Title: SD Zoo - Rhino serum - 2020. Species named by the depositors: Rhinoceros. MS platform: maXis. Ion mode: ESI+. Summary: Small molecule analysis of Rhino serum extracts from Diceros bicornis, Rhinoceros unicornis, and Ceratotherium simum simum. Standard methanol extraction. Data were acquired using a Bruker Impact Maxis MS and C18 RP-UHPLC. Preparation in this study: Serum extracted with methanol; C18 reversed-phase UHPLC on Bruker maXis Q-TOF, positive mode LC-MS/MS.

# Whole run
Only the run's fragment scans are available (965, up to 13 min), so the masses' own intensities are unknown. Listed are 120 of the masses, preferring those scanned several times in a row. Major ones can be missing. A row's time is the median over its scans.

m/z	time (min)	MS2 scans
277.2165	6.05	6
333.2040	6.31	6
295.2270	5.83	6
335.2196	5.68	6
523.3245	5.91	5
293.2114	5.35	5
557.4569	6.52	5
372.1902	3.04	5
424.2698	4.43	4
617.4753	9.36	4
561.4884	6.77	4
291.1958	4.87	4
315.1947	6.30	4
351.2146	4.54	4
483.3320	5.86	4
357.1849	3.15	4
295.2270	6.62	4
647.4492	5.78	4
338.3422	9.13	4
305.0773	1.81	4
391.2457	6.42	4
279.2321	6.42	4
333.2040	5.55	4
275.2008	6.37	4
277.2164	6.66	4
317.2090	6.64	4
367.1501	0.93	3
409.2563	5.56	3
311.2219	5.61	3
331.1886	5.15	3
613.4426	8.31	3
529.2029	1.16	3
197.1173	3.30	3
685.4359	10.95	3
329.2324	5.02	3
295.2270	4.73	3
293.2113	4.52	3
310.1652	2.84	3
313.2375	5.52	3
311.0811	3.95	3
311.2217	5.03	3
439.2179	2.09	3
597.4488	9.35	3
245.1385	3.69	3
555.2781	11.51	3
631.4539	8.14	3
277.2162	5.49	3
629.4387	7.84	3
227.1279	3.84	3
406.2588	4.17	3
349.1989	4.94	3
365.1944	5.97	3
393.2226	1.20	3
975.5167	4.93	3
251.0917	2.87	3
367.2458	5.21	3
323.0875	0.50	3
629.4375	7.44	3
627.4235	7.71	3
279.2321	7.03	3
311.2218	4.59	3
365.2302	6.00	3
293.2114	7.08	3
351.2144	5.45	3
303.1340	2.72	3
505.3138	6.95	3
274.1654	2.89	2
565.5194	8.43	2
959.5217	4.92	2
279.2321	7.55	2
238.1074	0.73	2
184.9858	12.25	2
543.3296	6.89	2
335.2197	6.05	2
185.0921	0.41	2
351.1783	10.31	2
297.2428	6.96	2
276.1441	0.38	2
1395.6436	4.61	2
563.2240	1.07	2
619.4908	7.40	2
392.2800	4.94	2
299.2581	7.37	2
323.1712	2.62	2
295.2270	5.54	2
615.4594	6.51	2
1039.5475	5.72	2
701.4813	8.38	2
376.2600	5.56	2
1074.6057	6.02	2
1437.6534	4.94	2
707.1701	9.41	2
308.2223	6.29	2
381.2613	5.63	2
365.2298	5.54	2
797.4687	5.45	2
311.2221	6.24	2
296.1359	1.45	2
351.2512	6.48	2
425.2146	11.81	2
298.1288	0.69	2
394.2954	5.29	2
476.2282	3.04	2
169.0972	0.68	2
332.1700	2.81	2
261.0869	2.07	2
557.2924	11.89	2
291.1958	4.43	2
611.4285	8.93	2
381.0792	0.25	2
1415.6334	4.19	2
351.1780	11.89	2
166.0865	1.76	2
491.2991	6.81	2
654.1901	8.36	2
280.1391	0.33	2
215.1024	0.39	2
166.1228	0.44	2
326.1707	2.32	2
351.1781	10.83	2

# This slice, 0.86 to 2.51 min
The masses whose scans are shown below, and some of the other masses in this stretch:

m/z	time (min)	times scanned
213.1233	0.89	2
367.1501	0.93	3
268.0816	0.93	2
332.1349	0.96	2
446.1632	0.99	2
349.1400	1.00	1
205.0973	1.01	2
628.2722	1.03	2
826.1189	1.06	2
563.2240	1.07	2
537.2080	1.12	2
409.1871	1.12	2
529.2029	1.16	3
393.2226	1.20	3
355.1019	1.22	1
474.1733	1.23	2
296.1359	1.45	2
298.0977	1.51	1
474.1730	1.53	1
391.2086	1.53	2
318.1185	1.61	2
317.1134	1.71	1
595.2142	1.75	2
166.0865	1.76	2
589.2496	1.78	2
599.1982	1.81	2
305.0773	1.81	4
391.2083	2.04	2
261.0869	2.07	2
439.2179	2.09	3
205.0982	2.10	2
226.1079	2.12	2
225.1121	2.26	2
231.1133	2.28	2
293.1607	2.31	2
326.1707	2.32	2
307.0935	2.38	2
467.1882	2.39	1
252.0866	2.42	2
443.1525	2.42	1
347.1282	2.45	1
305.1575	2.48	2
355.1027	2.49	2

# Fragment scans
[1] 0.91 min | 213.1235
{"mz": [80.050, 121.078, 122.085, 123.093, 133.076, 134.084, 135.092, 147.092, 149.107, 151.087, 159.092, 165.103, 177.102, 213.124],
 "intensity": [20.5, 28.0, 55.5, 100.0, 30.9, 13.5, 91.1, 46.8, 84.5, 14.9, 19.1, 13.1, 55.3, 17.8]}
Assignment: Ion C10H17N2O3+, likely [M+H]+ of C10H16N2O3; structure open. Confidence 0.97. Likely class: Diazines.
Possible structures for C10H16N2O3 [M+H]+ (probability): 4-(5,6-dimethylpyrazin-2-yl)butane-1,2,3-triol, Cc1ncc(CC(O)C(O)CO)nc1C: 0.13; Cc1cnc(C)c(CC(O)C(O)CO)n1 (in silico): 0.06; Cc1cnc(CC(O)C(O)CO)c(C)n1 (in silico): 0.03; something else: 0.78

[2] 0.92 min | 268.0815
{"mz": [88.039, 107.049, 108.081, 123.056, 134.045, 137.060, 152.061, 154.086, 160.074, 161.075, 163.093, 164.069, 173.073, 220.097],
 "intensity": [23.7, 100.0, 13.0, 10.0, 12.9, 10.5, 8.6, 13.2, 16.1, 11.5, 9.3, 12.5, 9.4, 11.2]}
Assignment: Tentative composition C12H14NO6+. Confidence 0.56. Likely class: Carboxylic acids and derivatives.
Possible structures for C12H13NO6 [M+H]+ (probability): 2-[[2-(4-hydroxyphenyl)acetyl]amino]butanedioic acid, O=C(O)CC(NC(=O)Cc1ccc(O)cc1)C(=O)O (in silico): 0.11; something else: 0.89

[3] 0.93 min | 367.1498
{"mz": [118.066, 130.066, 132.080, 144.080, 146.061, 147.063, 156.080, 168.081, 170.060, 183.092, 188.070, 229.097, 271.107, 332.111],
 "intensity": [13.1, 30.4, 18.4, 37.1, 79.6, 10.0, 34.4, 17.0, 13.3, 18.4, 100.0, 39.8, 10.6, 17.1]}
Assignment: Likely 1-beta-D-Glucopyranosyl-L-tryptophan, NC(Cc1cn(C2OC(CO)C(O)C(O)C2O)c2ccccc12)C(=O)O (C17H22N2O7, [M+H]+). Confidence 0.71. Likely class: Nucleoside and nucleotide analogues.
Possible structures for C17H22N2O7 [M+H]+ (probability): 1-beta-D-Glucopyranosyl-L-tryptophan, NC(Cc1cn(C2OC(CO)C(O)C(O)C2O)c2ccccc12)C(=O)O: 0.71; Tryptophan 2-C-mannoside, NC(Cc1c(C2OC(CO)C(O)C(O)C2O)[nH]c2ccccc12)C(=O)O: 0.09; something else: 0.20

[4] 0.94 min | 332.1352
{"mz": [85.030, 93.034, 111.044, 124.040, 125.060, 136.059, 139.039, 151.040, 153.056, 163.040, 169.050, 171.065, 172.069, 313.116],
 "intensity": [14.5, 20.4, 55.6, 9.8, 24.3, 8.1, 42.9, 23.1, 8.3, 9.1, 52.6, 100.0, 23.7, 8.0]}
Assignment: Fragments with one fitting formula: 139.039 C7H7O3+, 125.060 C7H9O2+, 111.044 C6H7O2+.

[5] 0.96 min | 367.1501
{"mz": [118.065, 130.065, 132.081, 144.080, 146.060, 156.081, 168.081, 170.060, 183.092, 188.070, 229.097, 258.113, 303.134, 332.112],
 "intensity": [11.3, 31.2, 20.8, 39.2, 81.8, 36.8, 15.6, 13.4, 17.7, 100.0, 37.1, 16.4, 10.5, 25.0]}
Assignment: C17H22N2O7, seen as [M+H]+. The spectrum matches 1-beta-D-Glucopyranosyl-L-tryptophan, NC(Cc1cn(C2OC(CO)C(O)C(O)C2O)c2ccccc12)C(=O)O (MSI level 2).

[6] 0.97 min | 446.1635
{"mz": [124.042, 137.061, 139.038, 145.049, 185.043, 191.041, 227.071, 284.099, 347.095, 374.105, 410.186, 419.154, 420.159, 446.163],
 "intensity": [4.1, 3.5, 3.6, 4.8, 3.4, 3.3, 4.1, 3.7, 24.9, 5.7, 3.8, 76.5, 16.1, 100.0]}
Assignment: Ion C17H29NNaO11+, likely [M+Na]+ of C17H29NO11; structure open. Confidence 0.94. Likely class: Organooxygen compounds.
Possible structures for C17H29NO11 [M+Na]+ (probability): Neolinustatin, CCC(C)(C#N)OC1OC(COC2OC(CO)C(O)C(O)C2O)C(O)C(O)C1O: 0.36; CCC(C)(C#N)OC1OC(C(O)C2OC(CO)C(O)C(O)C2O)C(O)C(O)C1O: 0.07; something else: 0.57

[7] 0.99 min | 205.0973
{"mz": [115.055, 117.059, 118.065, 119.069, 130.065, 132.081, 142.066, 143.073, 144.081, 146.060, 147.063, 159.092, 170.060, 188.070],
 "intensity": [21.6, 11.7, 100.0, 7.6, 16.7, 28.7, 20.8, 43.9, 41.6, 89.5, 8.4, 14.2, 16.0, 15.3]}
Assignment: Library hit: Tryptophan; C11H12N2O2; [M+H]+; NC(Cc1c[nH]c2ccccc12)C(=O)O.

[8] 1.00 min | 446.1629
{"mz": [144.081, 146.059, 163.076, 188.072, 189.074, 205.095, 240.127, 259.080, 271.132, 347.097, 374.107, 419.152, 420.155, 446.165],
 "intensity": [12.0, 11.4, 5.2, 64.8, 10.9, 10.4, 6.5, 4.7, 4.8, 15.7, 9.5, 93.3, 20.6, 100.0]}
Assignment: Mass differences fit HCN to 419.152. The ion is C17H29NNaO11+. A better scan would help confirm this.

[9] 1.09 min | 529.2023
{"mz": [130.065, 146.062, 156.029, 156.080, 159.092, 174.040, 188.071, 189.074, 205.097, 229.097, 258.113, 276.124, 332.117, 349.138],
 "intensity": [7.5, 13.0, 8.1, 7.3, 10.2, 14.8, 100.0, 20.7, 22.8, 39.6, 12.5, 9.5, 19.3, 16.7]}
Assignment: Ion C23H33N2O12+, likely [M+H]+ of C23H32N2O12; structure open. Confidence 0.95.

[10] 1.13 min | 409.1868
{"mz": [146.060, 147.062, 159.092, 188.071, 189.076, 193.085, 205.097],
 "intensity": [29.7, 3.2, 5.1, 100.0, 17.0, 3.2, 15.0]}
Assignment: The ion is C22H25N4O4+. Confidence 0.99. Likely class: Indoles and derivatives.

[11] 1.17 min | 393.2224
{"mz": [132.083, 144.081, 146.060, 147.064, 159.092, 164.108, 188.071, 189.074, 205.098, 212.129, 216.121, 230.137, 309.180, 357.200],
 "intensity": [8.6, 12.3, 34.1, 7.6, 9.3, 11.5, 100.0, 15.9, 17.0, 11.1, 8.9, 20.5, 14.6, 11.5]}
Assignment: Fragments with one fitting formula: 164.108 C10H14NO+, 159.092 C10H11N2+, 146.060 C9H8NO+, 144.081 C10H10N+.

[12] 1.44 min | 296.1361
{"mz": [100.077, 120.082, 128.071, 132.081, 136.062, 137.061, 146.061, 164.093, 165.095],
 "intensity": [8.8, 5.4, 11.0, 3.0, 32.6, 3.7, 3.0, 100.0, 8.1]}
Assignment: Mass differences fit C5H8O4 to 164.093. Ion C12H18N5O4+, likely [M+H]+ of C12H17N5O4; structure open. Confidence 0.90. Likely class: Purine nucleosides.
Possible structures for C12H17N5O4 [M+H]+ (probability): n6-ethyladenosine, CCNc1ncnc2c1ncn2C1OC(CO)C(O)C1O: 0.36; something else: 0.64

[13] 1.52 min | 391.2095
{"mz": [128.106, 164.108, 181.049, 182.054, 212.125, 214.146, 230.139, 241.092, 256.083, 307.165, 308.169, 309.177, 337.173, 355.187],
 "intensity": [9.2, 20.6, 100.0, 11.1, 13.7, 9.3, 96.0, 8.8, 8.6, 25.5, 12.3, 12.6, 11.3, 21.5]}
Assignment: Not annotated.

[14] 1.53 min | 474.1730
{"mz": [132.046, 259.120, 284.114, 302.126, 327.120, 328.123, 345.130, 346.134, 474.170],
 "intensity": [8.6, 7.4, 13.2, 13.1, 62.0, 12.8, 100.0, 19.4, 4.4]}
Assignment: Mass differences fit C5H7NO3 to 345.130. The ion is C20H24N7O7+.

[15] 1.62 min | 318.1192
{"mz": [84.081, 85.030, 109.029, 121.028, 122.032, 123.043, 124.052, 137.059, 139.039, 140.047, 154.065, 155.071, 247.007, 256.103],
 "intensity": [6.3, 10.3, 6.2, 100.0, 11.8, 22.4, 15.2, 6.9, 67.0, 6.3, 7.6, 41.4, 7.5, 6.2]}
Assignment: Fragments with one fitting formula: 155.071 C8H11O3+, 139.039 C7H7O3+, 109.029 C6H5O2+, 84.081 C5H10N+.

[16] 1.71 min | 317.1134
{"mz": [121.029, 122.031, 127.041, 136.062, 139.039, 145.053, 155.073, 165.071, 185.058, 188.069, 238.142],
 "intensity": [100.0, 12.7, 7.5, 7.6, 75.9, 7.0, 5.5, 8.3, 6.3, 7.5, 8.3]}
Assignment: Fragments with one fitting formula: 139.039 C7H7O3+, 136.062 C5H6N5+.

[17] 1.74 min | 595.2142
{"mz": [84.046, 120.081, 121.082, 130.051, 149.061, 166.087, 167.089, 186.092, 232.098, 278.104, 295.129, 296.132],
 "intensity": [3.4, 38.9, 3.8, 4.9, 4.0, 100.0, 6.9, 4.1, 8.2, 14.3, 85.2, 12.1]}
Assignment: Fragments with one fitting formula: 166.087 C9H12NO2+, 120.081 C8H10N+.

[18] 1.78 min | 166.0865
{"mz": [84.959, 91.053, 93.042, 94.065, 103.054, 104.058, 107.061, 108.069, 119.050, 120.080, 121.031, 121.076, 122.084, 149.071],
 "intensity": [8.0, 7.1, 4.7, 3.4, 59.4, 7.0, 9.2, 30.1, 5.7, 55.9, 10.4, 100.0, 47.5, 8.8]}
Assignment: Mass differences fit CH2O2 to 120.080. Ion C9H12NO2+, likely [M+H]+ of C9H11NO2; structure open. Some main peaks are unassigned, so the spectrum may be mixed.

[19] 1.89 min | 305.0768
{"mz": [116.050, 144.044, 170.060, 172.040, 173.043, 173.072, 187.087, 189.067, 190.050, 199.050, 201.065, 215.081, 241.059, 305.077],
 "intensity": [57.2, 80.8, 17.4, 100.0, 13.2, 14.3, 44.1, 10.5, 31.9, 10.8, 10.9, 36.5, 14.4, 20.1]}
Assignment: Tentatively 2-(2-oxo-1,2-dihydroquinoline-4-carboxamido)succinic acid, O=C(O)CC(NC(=O)c1cc(O)nc2ccccc12)C(=O)O or a related isomer (C14H12N2O6, [M+H]+). Confidence 0.50. Likely class: Carboxylic acids and derivatives.
Possible structures for C14H12N2O6 [M+H]+ (probability): 2-(2-oxo-1,2-dihydroquinoline-4-carboxamido)succinic acid, O=C(O)CC(NC(=O)c1cc(O)nc2ccccc12)C(=O)O: 0.30; something else: 0.70

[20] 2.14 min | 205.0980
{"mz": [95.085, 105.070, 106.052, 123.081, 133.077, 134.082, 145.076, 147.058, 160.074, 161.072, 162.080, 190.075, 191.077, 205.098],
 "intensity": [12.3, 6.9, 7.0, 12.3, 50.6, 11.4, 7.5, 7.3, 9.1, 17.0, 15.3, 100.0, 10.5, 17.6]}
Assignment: Ion C11H13N2O2+, likely [M+H]+ of C11H12N2O2; structure open. Confidence 0.79.

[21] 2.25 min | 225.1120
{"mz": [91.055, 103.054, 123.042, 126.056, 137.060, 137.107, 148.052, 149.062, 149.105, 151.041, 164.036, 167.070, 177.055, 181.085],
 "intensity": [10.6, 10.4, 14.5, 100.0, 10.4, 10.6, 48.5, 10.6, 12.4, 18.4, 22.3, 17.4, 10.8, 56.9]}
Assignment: The ion is C12H17O4+. A better scan would help confirm this. Some main peaks are unassigned, so the spectrum may be mixed.

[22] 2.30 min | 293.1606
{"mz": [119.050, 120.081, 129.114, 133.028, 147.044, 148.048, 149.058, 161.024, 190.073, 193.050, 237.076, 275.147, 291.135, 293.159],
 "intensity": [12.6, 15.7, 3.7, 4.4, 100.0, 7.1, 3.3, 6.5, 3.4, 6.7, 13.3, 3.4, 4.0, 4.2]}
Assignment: Ion C14H21N4O3+, likely [M+H]+ of C14H20N4O3; structure open. A better scan would help confirm this. Confidence 0.79.
Possible structures for C14H20N4O3 [M+H]+ (probability): N=C(N)NCC(O)CCNC(=O)C=Cc1ccc(O)cc1: 0.20; NC(N)=NCCC(O)CNC(=O)C=Cc1ccc(O)cc1: 0.03; something else: 0.77

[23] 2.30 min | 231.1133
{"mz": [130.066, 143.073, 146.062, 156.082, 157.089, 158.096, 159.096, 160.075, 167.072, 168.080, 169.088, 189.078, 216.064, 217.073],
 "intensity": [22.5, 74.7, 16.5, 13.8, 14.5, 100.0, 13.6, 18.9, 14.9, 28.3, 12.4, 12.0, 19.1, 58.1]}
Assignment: Mass differences fit C2H5NO2 to 156.082. The ion is C13H15N2O2+. A better scan would help confirm this.

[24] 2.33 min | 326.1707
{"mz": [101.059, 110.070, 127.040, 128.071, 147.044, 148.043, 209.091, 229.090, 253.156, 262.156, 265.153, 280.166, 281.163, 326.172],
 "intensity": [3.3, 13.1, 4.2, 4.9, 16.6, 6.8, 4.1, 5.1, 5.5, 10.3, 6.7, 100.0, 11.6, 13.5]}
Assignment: Mass differences fit CH2O2 to 280.166, CH2O2 + H2O to 262.156. Ion C15H24N3O5+, likely [M+H]+ of C15H23N3O5; structure open. A better scan would help confirm this. Confidence 0.72.

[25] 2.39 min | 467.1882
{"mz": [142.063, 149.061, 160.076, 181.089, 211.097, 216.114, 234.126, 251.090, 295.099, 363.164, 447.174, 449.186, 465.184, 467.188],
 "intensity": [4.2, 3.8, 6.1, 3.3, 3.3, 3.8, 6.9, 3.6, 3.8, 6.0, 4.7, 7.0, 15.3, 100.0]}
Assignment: Fragments with one fitting formula: 160.076 C10H10NO+.

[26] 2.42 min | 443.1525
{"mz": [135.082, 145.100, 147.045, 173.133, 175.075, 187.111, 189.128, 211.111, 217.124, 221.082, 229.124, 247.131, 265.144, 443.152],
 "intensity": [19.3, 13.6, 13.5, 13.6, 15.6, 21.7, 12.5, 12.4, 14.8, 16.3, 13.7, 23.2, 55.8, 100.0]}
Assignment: Fragments with one fitting formula: 173.133 C13H17+.

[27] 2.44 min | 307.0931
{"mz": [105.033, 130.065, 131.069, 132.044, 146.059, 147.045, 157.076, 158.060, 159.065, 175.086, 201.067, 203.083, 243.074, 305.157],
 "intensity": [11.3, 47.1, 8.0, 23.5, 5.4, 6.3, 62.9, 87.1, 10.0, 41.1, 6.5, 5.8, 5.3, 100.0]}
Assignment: Ion C14H15N2O6+, likely [M+H]+ of C14H14N2O6; structure open. A better scan would help confirm this. Confidence 0.77.

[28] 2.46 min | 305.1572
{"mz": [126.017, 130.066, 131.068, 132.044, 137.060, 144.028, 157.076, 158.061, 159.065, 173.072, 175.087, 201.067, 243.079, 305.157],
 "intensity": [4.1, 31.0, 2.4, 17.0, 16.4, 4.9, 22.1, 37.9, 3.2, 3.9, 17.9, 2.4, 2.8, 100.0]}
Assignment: Fragments with one fitting formula: 137.060 C8H9O2+.

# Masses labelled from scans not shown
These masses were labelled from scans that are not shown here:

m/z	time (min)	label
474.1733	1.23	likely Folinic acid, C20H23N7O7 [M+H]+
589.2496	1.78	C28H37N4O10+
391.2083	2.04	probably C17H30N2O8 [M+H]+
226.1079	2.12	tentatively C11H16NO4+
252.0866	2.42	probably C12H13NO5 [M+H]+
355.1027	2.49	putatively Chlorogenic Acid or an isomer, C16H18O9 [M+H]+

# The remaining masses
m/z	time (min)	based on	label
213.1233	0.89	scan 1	probably C10H16N2O3 [M+H]+
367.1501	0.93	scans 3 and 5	likely 1-beta-D-Glucopyranosyl-L-tryptophan, C17H22N2O7 [M+H]+
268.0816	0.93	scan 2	tentatively C12H14NO6+
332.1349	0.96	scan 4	no label
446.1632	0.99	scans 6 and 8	probably C17H29NO11 [M+Na]+
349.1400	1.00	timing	probably [M+H-H2O]+ of the molecule that gives 367.1501 (likely 1-beta-D-Glucopyranosyl-L-tryptophan)
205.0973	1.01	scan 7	putatively Tryptophan, C11H12N2O2 [M+H]+
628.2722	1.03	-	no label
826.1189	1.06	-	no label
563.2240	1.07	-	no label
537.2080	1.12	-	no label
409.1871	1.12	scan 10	C22H25N4O4+
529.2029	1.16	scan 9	probably C23H32N2O12 [M+H]+
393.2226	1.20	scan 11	no label
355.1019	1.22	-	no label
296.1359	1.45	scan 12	probably C12H17N5O4 [M+H]+
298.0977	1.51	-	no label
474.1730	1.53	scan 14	probably C20H24N7O7+
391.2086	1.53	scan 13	no label
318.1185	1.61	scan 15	no label
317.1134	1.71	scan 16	no label
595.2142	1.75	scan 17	no label
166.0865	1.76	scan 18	probably C9H11NO2 [M+H]+ (the spectrum may be mixed)
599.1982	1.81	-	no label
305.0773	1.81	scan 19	tentatively 2-(2-oxo-1,2-dihydroquinoline-4-carboxamido)succinic acid or an isomer, C14H12N2O6 [M+H]+
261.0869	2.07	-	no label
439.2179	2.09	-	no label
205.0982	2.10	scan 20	probably C11H12N2O2 [M+H]+
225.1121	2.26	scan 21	probably C12H17O4+ (the spectrum may be mixed)
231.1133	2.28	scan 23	probably C13H15N2O2+
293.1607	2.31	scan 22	probably C14H20N4O3 [M+H]+
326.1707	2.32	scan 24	probably C15H23N3O5 [M+H]+
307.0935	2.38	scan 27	probably C14H14N2O6 [M+H]+
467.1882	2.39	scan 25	no label
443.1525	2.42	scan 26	no label
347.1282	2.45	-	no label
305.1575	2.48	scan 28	no label

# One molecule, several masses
- At 0.93 min, 2 masses probably come from one molecule, likely 1-beta-D-Glucopyranosyl-L-tryptophan (C17H22N2O7): 367.1501 [M+H]+ and 349.1400 [M+H-H2O]+.